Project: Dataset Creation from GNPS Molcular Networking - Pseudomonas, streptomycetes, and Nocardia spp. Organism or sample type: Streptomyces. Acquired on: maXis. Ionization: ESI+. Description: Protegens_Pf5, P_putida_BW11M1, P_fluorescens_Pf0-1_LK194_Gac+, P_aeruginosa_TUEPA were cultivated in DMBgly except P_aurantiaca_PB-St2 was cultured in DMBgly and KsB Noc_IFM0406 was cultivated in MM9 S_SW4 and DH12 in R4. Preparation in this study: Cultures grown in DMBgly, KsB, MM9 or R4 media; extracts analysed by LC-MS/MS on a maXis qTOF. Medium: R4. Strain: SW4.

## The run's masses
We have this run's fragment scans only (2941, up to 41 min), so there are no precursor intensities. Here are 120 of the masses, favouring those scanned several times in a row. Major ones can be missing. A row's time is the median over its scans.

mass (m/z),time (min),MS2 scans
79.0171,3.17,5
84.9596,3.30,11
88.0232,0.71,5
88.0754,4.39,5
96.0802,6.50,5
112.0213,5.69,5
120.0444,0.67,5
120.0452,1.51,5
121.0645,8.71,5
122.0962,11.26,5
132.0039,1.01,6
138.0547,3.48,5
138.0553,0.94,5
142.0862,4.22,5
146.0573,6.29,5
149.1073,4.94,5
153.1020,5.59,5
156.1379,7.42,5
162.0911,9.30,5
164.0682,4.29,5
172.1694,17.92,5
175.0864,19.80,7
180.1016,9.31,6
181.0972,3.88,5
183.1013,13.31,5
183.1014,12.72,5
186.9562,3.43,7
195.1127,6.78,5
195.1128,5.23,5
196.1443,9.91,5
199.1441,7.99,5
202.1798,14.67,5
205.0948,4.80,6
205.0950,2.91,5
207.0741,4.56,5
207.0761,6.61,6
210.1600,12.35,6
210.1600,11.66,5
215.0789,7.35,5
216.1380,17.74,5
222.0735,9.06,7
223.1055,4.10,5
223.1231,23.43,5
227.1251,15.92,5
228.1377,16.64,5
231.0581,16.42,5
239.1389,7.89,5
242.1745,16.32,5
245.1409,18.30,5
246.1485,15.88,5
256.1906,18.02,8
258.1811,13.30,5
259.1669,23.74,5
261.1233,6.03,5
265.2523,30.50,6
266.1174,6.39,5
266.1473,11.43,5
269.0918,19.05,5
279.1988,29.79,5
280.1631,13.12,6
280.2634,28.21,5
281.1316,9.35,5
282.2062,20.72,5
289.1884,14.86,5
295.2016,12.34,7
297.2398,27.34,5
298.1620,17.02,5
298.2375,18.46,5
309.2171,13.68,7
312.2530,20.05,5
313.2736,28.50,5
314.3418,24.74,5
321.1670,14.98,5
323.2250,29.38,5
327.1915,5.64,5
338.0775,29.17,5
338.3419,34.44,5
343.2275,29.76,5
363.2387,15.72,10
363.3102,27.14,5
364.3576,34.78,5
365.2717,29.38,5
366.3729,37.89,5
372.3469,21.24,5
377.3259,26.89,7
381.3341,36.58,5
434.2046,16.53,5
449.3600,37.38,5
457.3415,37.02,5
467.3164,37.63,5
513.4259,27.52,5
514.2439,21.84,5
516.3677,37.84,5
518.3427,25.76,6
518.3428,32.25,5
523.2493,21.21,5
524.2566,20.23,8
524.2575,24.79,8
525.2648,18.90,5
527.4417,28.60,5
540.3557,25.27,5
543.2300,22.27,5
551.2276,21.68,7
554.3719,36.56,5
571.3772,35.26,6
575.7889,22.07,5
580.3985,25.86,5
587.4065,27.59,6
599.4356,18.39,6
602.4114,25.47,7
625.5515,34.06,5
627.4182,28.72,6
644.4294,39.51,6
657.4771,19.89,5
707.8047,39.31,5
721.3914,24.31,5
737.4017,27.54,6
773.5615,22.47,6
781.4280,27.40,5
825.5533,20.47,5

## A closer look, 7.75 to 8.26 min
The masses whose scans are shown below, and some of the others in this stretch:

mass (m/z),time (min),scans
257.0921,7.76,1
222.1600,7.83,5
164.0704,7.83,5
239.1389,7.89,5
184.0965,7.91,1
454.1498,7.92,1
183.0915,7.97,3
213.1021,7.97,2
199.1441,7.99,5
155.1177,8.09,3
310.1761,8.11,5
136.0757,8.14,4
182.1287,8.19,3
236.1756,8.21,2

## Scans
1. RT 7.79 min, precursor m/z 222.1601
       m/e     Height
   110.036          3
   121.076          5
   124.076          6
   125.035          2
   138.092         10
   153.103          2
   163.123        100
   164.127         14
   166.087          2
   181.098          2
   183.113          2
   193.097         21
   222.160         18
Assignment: Ion C12H20N3O+, likely [M+H]+ of C12H19N3O; structure open.
Peak formulas, by exact mass: 222.160 = C12H20N3O+ (precursor); 163.123 = C10H15N2+; 138.092 = C8H12NO+; 124.076 = C7H10NO+; 121.076 = C7H9N2+

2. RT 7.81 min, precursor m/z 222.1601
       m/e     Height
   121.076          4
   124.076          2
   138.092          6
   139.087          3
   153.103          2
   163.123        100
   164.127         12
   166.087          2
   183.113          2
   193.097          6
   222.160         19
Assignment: Ion C12H20N3O+, likely [M+H]+ of C12H19N3O; structure open.
Peak formulas, by exact mass: 222.160 = C12H20N3O+ (precursor); 163.123 = C10H15N2+; 138.092 = C8H12NO+; 121.076 = C7H9N2+

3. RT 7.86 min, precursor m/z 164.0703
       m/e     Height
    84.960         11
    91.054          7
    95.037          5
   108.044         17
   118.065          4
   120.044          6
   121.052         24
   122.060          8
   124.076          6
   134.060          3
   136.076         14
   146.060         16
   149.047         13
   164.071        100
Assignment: Ion C9H10NO2+, likely [M+H]+ of C9H9NO2; structure open.
Peak formulas, by exact mass: 164.071 = C9H10NO2+ (precursor); 149.047 = C8H7NO2+•; 146.060 = C9H8NO+; 136.076 = C8H10NO+; 134.060 = C8H8NO+; 122.060 = C7H8NO+; 121.052 = C7H7NO+•; 120.044 = C7H6NO+; 118.065 = C8H8N+; 108.044 = C6H6NO+; 95.037 = C5H5NO+•; 91.054 = C7H7+
Structure candidates for C9H9NO2 [M+H]+, most likely first: 3,4-dihydro-2H-quinolizine-1,6-dione, O=C1CCCn2c1cccc2=O (0.18); 3-hydroxy-5-methyl-5,6-dihydrocyclopenta[b]pyridin-7-one, CC1CC(=O)c2ncc(O)cc21 (0.14); other (0.68)

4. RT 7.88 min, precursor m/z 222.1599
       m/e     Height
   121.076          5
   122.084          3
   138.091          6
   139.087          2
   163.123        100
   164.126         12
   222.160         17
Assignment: Ion C12H20N3O+, likely [M+H]+ of C12H19N3O; structure open.
Peak formulas, by exact mass: 222.160 = C12H20N3O+ (precursor); 163.123 = C10H15N2+; 138.091 = C8H12NO+; 121.076 = C7H9N2+

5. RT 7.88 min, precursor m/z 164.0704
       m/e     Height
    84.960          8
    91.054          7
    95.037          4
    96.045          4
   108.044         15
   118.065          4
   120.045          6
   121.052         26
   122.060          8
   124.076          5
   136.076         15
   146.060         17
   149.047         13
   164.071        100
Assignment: Ion C9H10NO2+, likely [M+H]+ of C9H9NO2; structure open.
Peak formulas, by exact mass: 164.071 = C9H10NO2+ (precursor); 149.047 = C8H7NO2+•; 146.060 = C9H8NO+; 136.076 = C8H10NO+; 122.060 = C7H8NO+; 121.052 = C7H7NO+•; 120.045 = C7H6NO+; 118.065 = C8H8N+; 108.044 = C6H6NO+; 96.045 = C5H6NO+; 95.037 = C5H5NO+•; 91.054 = C7H7+
Structure candidates for C9H9NO2 [M+H]+, most likely first: 3,4-dihydro-2H-quinolizine-1,6-dione, O=C1CCCn2c1cccc2=O (0.18); 3-hydroxy-5-methyl-5,6-dihydrocyclopenta[b]pyridin-7-one, CC1CC(=O)c2ncc(O)cc21 (0.14); other (0.68)

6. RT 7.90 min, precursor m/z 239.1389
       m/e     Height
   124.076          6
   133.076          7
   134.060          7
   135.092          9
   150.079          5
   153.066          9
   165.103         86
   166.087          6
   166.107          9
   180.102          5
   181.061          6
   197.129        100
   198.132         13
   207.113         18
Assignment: Ion C12H19N2O3+, likely [M+H]+ of C12H18N2O3; structure open.
Peak formulas, by exact mass: 207.113 = C11H15N2O2+; 197.129 = C10H17N2O2+; 181.061 = C8H9N2O3+; 180.102 = C10H14NO2+; 166.087 = C9H12NO2+; 165.103 = C9H13N2O+; 153.066 = C7H9N2O2+; 135.092 = C8H11N2+; 134.060 = C8H8NO+; 133.076 = C8H9N2+; 124.076 = C7H10NO+

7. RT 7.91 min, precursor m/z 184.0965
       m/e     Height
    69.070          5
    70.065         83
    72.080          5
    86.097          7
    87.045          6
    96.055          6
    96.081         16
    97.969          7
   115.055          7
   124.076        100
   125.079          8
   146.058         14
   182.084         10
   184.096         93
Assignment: Ion C9H14NO3+, likely [M+H]+ of C9H13NO3; structure open.
Peak formulas, by exact mass: 184.096 = C9H14NO3+ (precursor); 124.076 = C7H10NO+; 96.081 = C6H10N+; 87.045 = C4H7O2+; 86.097 = C5H12N+; 72.080 = C4H10N+; 70.065 = C4H8N+; 69.070 = C5H9+

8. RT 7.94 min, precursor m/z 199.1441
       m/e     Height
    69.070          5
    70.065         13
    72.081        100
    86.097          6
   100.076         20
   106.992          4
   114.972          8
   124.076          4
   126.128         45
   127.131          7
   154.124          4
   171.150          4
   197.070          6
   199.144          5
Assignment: Composition C10H19N2O2+; not identified further.
Peak formulas, by exact mass: 199.144 = C10H19N2O2+ (precursor); 171.150 = C9H19N2O+; 126.128 = C8H16N+; 100.076 = C5H10NO+; 86.097 = C5H12N+; 72.081 = C4H10N+; 70.065 = C4H8N+; 69.070 = C5H9+

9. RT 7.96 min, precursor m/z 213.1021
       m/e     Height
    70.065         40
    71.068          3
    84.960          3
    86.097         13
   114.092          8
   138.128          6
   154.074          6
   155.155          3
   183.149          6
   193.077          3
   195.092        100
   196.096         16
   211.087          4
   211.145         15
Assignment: Ion C13H13N2O+, likely [M+H]+ of C13H12N2O; structure open.
Peak formulas, by exact mass: 195.092 = C13H11N2+; 70.065 = C4H8N+
Structure candidates for C13H12N2O [M+H]+, most likely first: Cordysinin C, CC(O)c1nccc2c1[nH]c1ccccc12 (0.24); 2-(9H-beta-Carbolin-1-yl)ethanol, OCCc1nccc2c1[nH]c1ccccc12 (0.17); 2-(1H-perimidin-2-yl)ethanol, OCCC1=Nc2cccc3cccc(c23)N1 (0.06); 1-(1H-perimidin-2-yl)ethanol, CC(O)C1=Nc2cccc3cccc(c23)N1 (0.05); other (0.48)

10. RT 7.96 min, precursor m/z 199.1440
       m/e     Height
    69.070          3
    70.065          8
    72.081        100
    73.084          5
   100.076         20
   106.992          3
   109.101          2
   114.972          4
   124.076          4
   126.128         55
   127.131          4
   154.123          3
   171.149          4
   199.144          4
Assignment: Composition C10H19N2O2+; not identified further. Class: Carboxylic acids and derivatives.
Peak formulas, by exact mass: 199.144 = C10H19N2O2+ (precursor); 126.128 = C8H16N+; 124.076 = C7H10NO+; 100.076 = C5H10NO+; 72.081 = C4H10N+; 70.065 = C4H8N+

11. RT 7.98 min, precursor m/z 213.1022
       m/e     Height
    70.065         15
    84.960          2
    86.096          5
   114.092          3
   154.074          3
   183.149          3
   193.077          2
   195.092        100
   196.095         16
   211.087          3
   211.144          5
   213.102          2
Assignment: Ion C13H13N2O+, likely [M+H]+ of C13H12N2O; structure open.
Peak formulas, by exact mass: 213.102 = C13H13N2O+ (precursor); 195.092 = C13H11N2+; 70.065 = C4H8N+
Structure candidates for C13H12N2O [M+H]+, most likely first: Cordysinin C, CC(O)c1nccc2c1[nH]c1ccccc12 (0.24); 2-(9H-beta-Carbolin-1-yl)ethanol, OCCc1nccc2c1[nH]c1ccccc12 (0.17); 2-(1H-perimidin-2-yl)ethanol, OCCC1=Nc2cccc3cccc(c23)N1 (0.06); 1-(1H-perimidin-2-yl)ethanol, CC(O)C1=Nc2cccc3cccc(c23)N1 (0.05); other (0.48)

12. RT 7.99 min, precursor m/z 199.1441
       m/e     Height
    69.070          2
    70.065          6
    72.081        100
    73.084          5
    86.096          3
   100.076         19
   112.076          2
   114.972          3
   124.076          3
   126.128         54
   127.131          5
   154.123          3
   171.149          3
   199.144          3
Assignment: Composition C10H19N2O2+; not identified further. Class: Carboxylic acids and derivatives.
Peak formulas, by exact mass: 199.144 = C10H19N2O2+ (precursor); 126.128 = C8H16N+; 100.076 = C5H10NO+; 72.081 = C4H10N+; 70.065 = C4H8N+

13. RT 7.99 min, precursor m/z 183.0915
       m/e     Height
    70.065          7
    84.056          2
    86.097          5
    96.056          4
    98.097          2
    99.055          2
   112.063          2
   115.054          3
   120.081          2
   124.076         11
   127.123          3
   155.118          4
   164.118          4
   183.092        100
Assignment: Best ion formula, uncertain: C12H11N2+.

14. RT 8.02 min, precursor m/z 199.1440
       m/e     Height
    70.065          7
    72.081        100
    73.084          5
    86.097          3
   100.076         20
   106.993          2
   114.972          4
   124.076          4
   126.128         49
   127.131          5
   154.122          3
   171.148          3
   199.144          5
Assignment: Composition C10H19N2O2+; not identified further.
Peak formulas, by exact mass: 199.144 = C10H19N2O2+ (precursor); 126.128 = C8H16N+; 100.076 = C5H10NO+; 72.081 = C4H10N+; 70.065 = C4H8N+

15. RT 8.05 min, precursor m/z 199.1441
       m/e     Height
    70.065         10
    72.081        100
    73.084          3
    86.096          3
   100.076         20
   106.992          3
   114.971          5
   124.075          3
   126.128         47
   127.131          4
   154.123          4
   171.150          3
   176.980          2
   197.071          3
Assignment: Composition C10H19N2O2+; not identified further. Class: Carboxylic acids and derivatives.
Peak formulas, by exact mass: 154.123 = C9H16NO+; 126.128 = C8H16N+; 100.076 = C5H10NO+; 72.081 = C4H10N+; 70.065 = C4H8N+

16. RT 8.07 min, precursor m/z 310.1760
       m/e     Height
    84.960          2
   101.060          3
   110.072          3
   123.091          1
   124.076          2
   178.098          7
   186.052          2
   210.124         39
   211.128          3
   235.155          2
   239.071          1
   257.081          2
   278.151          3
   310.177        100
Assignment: By mass alone: 124.076 C7H10NO+, 110.072 C5H8N3+, 101.060 C5H9O2+. Ranked ion formulas (unconfirmed): C15H24N3O4+, score 0.44.

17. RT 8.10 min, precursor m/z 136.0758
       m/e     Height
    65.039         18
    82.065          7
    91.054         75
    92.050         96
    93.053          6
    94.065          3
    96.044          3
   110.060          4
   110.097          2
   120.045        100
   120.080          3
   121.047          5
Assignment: Composition C8H10NO+; not identified further.
Peak formulas, by exact mass: 120.045 = C7H6NO+; 110.060 = C6H8NO+; 92.050 = C6H6N+; 91.054 = C7H7+; 82.065 = C5H8N+; 65.039 = C5H5+

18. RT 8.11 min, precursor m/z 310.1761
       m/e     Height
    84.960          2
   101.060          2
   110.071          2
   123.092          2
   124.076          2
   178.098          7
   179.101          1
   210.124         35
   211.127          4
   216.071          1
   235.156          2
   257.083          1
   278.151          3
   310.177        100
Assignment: Ranked ion formulas (unconfirmed): C15H24N3O4+, score 0.50. The first would be C15H23N3O4 as [M+H]+. If C15H24N3O4+: fragments: 278.151 C14H20N3O3+, 210.124 C10H16N3O2+, 178.098 C9H12N3O+, 124.076 C7H10NO+, 123.092 C7H11N2+, 110.071 C5H8N3+, 101.060 C5H9O2+.

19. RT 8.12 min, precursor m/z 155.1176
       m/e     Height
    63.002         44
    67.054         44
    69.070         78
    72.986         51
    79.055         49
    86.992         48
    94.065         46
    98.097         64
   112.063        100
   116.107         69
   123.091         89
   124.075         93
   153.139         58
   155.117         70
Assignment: Ion C8H15N2O+, likely [M+H]+ of C8H14N2O; structure open.
Peak formulas, by exact mass: 155.117 = C8H15N2O+ (precursor); 124.075 = C7H10NO+; 123.091 = C7H11N2+; 116.107 = C6H14NO+; 98.097 = C6H12N+; 94.065 = C6H8N+; 79.055 = C6H7+; 69.070 = C5H9+; 67.054 = C5H7+

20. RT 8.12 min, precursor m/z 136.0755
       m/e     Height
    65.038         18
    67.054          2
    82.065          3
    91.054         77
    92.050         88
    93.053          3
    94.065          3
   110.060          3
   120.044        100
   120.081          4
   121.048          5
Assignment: Composition C8H10NO+; not identified further.
Peak formulas, by exact mass: 120.044 = C7H6NO+; 92.050 = C6H6N+; 91.054 = C7H7+; 65.038 = C5H5+

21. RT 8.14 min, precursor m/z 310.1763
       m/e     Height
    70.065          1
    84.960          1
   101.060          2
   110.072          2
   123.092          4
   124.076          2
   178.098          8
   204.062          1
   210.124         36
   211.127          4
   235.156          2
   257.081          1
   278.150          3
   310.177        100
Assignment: By mass alone: 123.092 C7H11N2+, 110.072 C5H8N3+, 101.060 C5H9O2+. Ranked ion formulas (unconfirmed): C15H24N3O4+, score 0.30.

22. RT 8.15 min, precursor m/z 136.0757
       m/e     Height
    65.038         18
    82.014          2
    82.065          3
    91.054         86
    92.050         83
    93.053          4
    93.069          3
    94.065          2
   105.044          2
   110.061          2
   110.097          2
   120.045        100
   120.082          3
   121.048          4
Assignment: Composition C8H10NO+; not identified further.
Peak formulas, by exact mass: 120.045 = C7H6NO+; 92.050 = C6H6N+; 91.054 = C7H7+; 65.038 = C5H5+

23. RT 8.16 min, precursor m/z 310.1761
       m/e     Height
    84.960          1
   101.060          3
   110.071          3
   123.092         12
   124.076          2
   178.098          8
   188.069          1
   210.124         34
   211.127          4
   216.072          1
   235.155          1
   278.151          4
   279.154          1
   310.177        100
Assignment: Mass differences fit CH4O to 278.151. Ranked ion formulas (unconfirmed): C15H24N3O4+, score 0.56. The first would be C15H23N3O4 as [M+H]+. If C15H24N3O4+: assigned product ions: 278.151 C14H20N3O3+, 210.124 C10H16N3O2+, 178.098 C9H12N3O+, 124.076 C7H10NO+, 123.092 C7H11N2+, 110.071 C5H8N3+, 101.060 C5H9O2+.

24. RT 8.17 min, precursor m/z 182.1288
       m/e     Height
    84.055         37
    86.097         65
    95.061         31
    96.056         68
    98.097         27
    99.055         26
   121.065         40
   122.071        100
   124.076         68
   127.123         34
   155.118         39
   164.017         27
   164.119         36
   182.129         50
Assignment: Ion C9H16N3O+, likely [M+H]+ of C9H15N3O; structure open.
Peak formulas, by exact mass: 182.129 = C9H16N3O+ (precursor); 164.119 = C9H14N3+; 155.118 = C8H15N2O+; 127.123 = C7H15N2+; 124.076 = C7H10NO+; 122.071 = C6H8N3+; 121.065 = C8H9O+; 99.055 = C4H7N2O+; 98.097 = C6H12N+; 96.056 = C4H6N3+; 95.061 = C5H7N2+; 86.097 = C5H12N+; 84.055 = C3H6N3+

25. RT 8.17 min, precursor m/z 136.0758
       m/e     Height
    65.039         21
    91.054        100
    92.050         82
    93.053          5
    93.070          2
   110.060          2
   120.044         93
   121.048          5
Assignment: Composition C8H10NO+; not identified further.
Peak formulas, by exact mass: 120.044 = C7H6NO+; 92.050 = C6H6N+; 91.054 = C7H7+; 65.039 = C5H5+

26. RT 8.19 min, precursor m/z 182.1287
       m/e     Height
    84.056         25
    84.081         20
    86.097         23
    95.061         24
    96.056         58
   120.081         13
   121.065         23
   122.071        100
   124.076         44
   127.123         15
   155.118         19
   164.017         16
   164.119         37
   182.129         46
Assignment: Ion C9H16N3O+, likely [M+H]+ of C9H15N3O; structure open.
Peak formulas, by exact mass: 182.129 = C9H16N3O+ (precursor); 164.119 = C9H14N3+; 155.118 = C8H15N2O+; 127.123 = C7H15N2+; 124.076 = C7H10NO+; 122.071 = C6H8N3+; 121.065 = C8H9O+; 120.081 = C8H10N+; 96.056 = C4H6N3+; 95.061 = C5H7N2+; 86.097 = C5H12N+; 84.081 = C5H10N+; 84.056 = C3H6N3+

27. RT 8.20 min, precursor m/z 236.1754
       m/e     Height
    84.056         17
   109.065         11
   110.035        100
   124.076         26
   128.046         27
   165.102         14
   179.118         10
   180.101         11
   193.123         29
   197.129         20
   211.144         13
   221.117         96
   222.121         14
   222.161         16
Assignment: By mass alone: 124.076 C7H10NO+, 110.035 C4H4N3O+, 109.065 C7H9O+, 84.056 C3H6N3+.

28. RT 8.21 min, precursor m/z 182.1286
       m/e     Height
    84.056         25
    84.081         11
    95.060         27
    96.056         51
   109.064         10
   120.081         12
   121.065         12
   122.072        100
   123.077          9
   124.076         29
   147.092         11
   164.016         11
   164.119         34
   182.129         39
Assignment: Ion C9H16N3O+, likely [M+H]+ of C9H15N3O; structure open.
Peak formulas, by exact mass: 182.129 = C9H16N3O+ (precursor); 164.119 = C9H14N3+; 147.092 = C9H11N2+; 122.072 = C6H8N3+; 121.065 = C8H9O+; 120.081 = C8H10N+; 96.056 = C4H6N3+; 95.060 = C5H7N2+; 84.081 = C5H10N+; 84.056 = C3H6N3+

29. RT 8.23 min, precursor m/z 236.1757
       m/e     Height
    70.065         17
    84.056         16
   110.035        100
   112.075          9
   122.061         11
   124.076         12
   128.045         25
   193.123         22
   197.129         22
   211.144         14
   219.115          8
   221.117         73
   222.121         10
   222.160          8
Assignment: By mass alone: 124.076 C7H10NO+, 110.035 C4H4N3O+, 84.056 C3H6N3+, 70.065 C4H8N+. Commonly read as 70.065 (proline immonium), though other structures fit.

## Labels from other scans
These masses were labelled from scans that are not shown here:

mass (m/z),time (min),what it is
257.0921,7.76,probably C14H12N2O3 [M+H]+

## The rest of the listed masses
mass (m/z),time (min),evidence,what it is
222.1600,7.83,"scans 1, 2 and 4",probably C12H19N3O [M+H]+
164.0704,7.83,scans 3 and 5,probably C9H9NO2 [M+H]+
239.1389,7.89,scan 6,probably C12H18N2O3 [M+H]+
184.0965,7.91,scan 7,probably C9H13NO3 [M+H]+
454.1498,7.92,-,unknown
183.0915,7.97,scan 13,tentatively C12H11N2+
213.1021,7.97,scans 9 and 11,probably C13H12N2O [M+H]+
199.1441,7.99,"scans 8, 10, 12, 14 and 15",C10H19N2O2+
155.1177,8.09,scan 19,probably C8H14N2O [M+H]+
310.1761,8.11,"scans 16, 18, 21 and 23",unknown
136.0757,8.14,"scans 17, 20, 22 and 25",C8H10NO+
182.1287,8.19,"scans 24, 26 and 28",probably C9H15N3O [M+H]+
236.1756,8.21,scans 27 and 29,unknown